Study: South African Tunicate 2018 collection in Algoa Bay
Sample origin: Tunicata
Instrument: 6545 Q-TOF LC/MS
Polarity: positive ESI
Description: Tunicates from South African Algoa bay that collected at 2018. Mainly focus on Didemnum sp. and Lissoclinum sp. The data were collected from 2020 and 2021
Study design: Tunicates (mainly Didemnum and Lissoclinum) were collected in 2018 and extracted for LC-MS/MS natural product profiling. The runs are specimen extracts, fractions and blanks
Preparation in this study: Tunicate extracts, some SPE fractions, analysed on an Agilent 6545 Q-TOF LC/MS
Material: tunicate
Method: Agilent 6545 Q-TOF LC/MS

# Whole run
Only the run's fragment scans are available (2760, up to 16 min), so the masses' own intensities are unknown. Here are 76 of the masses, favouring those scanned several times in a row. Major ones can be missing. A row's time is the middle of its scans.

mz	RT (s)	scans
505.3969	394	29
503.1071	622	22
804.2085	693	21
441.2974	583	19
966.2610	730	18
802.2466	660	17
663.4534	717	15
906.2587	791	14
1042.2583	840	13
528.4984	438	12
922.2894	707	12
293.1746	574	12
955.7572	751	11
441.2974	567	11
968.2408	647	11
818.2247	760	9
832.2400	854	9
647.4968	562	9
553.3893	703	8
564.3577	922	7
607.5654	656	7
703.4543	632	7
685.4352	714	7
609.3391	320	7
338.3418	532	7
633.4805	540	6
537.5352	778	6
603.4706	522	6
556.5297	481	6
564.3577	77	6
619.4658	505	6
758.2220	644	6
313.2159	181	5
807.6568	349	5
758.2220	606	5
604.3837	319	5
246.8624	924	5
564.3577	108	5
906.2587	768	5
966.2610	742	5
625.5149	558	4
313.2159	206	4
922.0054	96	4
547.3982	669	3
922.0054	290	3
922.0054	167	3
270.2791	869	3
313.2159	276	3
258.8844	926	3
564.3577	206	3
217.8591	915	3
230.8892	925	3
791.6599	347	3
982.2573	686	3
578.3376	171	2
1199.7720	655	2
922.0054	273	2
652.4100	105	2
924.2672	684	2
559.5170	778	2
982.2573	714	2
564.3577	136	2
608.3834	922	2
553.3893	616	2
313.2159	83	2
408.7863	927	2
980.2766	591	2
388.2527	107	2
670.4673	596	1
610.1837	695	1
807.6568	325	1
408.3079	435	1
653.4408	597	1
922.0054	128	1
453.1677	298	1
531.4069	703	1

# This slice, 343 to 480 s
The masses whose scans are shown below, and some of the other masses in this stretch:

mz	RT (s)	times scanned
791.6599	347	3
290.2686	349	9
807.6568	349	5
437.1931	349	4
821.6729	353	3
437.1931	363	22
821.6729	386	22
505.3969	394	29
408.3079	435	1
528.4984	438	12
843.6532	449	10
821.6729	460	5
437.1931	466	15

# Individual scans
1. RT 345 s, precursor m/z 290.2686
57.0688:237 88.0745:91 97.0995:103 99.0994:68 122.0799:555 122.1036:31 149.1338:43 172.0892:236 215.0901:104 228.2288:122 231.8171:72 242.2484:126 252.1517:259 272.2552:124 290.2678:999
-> Ion formula probably C16H36NO3+.

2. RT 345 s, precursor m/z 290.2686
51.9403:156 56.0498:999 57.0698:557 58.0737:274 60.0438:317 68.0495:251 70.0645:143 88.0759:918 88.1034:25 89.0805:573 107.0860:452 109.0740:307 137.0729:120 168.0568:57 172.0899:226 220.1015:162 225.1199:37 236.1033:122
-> Ion formula probably C16H36NO3+. (p = 0.71).
Peak assignments: 107.0860: C8H11+; 88.0759: C4H10NO+; 70.0645: C4H8N+; 68.0495: C4H6N+; 60.0438: C2H6NO+; 57.0698: C4H9+; 56.0498: C3H6N+

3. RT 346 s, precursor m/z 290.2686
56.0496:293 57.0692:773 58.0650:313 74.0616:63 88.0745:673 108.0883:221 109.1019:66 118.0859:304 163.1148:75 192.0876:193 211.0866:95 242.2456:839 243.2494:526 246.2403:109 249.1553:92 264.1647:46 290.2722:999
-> Low-mass fragments fit 118.0859 C5H12NO2+, 58.0650 C3H8N+, 57.0692 C4H9+, 56.0496 C3H6N+.

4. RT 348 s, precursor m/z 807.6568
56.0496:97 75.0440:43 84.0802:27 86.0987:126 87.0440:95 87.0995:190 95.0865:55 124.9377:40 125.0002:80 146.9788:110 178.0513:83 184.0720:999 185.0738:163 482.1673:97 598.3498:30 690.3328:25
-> Composition C44H92N2O8P+; not identified further. (p = 0.96). Likely class: Glycerophospholipids. A better scan would help confirm this.
Peak assignments: 125.0002: C2H6O4P+; 95.0865: C7H11+; 87.0440: C4H7O2+; 75.0440: C3H7O2+; 56.0496: C3H6N+

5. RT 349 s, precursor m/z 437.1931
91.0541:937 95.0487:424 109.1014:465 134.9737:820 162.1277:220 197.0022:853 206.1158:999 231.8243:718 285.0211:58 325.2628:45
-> Ion formula probably C24H30NaO6+. A better scan would help confirm this. (p = 0.71).
Peak assignments: 109.1014: C8H13+; 95.0487: C6H7O+; 91.0541: C7H7+

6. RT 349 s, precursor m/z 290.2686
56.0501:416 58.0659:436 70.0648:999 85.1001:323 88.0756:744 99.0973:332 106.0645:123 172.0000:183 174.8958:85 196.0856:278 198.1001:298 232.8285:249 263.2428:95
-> C16H36NO3+; most likely C16H35NO3 as [M+H]+. No structure assigned. (p = 0.88).
Peak assignments: 88.0756: C4H10NO+; 70.0648: C4H8N+; 58.0659: C3H8N+; 56.0501: C3H6N+
Candidates, with the chance of each: 2-[2-hydroxyethyl(3-nonoxypropyl)amino]ethanol, CCCCCCCCCOCCCN(CCO)CCO as [M+H]+, p=38%; 16-hydroxypalmitic acid, O=C(O)CCCCCCCCCCCCCCCO as [M+NH4]+, p=4%; not listed, p=58%

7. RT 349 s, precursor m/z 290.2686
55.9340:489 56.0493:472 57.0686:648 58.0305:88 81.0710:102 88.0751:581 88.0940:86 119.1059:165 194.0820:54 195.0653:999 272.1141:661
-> Ion formula probably C16H36NO3+. Much of the strong signal is not assigned to this ion.

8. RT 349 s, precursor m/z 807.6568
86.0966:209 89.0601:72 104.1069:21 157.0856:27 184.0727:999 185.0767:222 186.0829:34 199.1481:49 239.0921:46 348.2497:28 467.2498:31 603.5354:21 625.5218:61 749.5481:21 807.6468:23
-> Composition C44H92N2O8P+; not identified further. (p = 1.00). Likely class: Glycerophospholipids.
Peak assignments: 239.0921: C12H15O5+; 199.1481: C15H19+; 184.0727: C5H15NO4P+; 86.0966: C5H12N+

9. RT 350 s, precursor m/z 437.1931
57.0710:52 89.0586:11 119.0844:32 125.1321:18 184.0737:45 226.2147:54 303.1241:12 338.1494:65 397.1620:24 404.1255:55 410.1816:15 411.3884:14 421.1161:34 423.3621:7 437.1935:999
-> Neutral losses: HCN to 410.1816. Low-mass fragments fit 125.1321 C9H17+.

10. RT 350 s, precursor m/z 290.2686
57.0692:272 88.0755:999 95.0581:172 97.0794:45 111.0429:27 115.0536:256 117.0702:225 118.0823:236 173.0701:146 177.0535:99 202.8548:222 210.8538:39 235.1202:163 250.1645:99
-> Ion formula probably C16H36NO3+.

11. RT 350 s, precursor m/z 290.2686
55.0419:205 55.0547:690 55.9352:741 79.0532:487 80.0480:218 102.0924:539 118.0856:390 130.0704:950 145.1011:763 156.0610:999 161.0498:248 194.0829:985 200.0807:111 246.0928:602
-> Composition C16H36NO3+; not identified further. A better scan would help confirm this. Much of the strong signal is not assigned to this ion.

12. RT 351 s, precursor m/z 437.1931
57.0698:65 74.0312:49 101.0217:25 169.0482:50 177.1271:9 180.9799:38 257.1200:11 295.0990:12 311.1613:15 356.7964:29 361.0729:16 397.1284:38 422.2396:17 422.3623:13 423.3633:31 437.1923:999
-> Ion formula probably C24H30NaO6+. A better scan would help confirm this.

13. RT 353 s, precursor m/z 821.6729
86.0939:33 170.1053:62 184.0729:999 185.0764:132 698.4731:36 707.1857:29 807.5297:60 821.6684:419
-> C45H94N2O8P+; most likely C45H93N2O8P as [M+H]+. No structure assigned. (p = 0.82). Likely class: Glycerophospholipids.
Peak assignments: 821.6684: C45H94N2O8P+ (precursor); 184.0729: C5H15NO4P+

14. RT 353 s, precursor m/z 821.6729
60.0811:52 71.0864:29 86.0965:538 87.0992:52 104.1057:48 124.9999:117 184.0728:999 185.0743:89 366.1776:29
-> Ion formula probably C45H94N2O8P+. (p = 0.79).
Peak assignments: 184.0728: C5H15NO4P+; 124.9999: C2H6O4P+; 86.0965: C5H12N+; 60.0811: C3H10N+

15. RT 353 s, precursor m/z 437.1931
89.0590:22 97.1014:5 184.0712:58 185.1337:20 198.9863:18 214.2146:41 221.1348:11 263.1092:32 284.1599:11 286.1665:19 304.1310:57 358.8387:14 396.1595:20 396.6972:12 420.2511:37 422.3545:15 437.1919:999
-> Low-mass fragments fit 97.1014 C7H13+, 89.0590 C4H9O2+.

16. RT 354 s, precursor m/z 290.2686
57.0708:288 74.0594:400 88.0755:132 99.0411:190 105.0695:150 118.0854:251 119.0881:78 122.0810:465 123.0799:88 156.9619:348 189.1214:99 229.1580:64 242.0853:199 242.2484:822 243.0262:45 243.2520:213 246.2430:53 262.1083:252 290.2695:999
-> C16H36NO3+; most likely C16H35NO3 as [M+H]+. No structure assigned. (p = 0.71).
Peak assignments: 290.2695: C16H36NO3+ (precursor); 246.2430: C14H32NO2+ (loss of C2H4O); 242.2484: C15H32NO+ (loss of CH4O2); 123.0799: C8H11O+; 122.0810: C4H12NO3+; 118.0854: C5H12NO2+; 105.0695: C8H9+; 88.0755: C4H10NO+; 74.0594: C3H8NO+; 57.0708: C4H9+

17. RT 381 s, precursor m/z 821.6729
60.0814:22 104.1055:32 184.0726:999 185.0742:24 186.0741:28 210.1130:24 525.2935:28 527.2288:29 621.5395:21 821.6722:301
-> Composition C45H94N2O8P+; not identified further. (p = 0.98). Likely class: Glycerophospholipids.
Peak assignments: 821.6722: C45H94N2O8P+ (precursor); 184.0726: C5H15NO4P+

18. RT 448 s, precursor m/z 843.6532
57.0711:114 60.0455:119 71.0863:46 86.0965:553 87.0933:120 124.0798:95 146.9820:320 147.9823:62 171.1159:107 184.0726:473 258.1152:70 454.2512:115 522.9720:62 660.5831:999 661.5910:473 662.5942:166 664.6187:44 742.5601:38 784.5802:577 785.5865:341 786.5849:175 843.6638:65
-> C45H93N2NaO8P+; most likely C45H93N2O8P as [M+Na]+. No structure assigned. (p = 0.83).
Peak assignments: 843.6638: C45H93N2NaO8P+ (precursor); 784.5802: C42H84NNaO8P+ (loss of C3H9N); 171.1159: C13H15+; 146.9820: C2H5NaO4P+; 86.0965: C5H12N+; 71.0863: C5H11+

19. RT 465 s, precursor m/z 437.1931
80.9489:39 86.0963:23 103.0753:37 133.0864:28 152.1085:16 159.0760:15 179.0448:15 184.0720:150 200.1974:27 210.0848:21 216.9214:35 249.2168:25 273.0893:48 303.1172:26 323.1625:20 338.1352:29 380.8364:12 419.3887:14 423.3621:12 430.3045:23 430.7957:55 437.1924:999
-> Low-mass fragments fit 159.0760 C6H11N2O3+, 133.0864 C6H13O3+, 86.0963 C5H12N+.

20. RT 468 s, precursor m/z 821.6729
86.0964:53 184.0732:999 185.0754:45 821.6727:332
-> Composition C45H94N2O8P+; not identified further. (p = 0.98). Likely class: Glycerophospholipids.
Peak assignments: 821.6727: C45H94N2O8P+ (precursor); 184.0732: C5H15NO4P+; 86.0964: C5H12N+

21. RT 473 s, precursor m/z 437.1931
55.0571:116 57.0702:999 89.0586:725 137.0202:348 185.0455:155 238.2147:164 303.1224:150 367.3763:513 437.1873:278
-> Ion formula probably C24H30NaO6+. A better scan would help confirm this.

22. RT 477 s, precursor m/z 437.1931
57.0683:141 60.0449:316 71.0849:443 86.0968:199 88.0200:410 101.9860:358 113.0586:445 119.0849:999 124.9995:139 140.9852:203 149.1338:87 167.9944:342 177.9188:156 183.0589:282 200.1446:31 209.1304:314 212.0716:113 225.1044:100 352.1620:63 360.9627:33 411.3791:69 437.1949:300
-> Low-mass fragments fit 119.0849 C9H11+, 86.0968 C5H12N+, 71.0849 C5H11+, 60.0449 C2H6NO+.

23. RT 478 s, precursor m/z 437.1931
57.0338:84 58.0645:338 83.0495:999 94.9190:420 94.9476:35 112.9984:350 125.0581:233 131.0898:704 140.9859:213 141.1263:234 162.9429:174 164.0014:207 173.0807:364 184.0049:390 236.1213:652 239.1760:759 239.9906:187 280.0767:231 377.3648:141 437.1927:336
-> Ion formula probably C24H30NaO6+. A better scan would help confirm this.

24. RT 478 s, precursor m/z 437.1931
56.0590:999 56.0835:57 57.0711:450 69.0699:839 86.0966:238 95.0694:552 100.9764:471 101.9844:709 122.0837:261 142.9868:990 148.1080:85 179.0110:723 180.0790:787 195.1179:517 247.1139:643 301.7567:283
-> Low-mass fragments fit 148.1080 C5H14N3O2+, 86.0966 C5H12N+, 69.0699 C5H9+.

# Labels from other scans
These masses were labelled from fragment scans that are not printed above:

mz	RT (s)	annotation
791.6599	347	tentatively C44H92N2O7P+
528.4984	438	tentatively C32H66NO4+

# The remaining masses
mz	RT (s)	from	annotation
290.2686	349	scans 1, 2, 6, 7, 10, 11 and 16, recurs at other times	probably C16H35NO3 [M+H]+ (perhaps background, or a peak's tail)
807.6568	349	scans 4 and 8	probably C44H92N2O8P+
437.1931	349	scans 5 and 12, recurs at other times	tentatively C24H30NaO6+ (perhaps background, or a peak's tail)
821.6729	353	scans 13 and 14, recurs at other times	probably C45H93N2O8P [M+H]+ (perhaps background, or a peak's tail)
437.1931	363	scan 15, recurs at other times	not assigned (perhaps background, or a peak's tail)
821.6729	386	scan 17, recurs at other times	C45H94N2O8P+ (perhaps background, or a peak's tail)
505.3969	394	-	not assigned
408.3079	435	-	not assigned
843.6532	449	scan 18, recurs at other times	probably C45H93N2O8P [M+Na]+ (perhaps background, or a peak's tail)
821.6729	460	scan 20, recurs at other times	C45H94N2O8P+ (perhaps background, or a peak's tail)
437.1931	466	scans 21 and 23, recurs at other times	tentatively C24H30NaO6+ (perhaps background, or a peak's tail)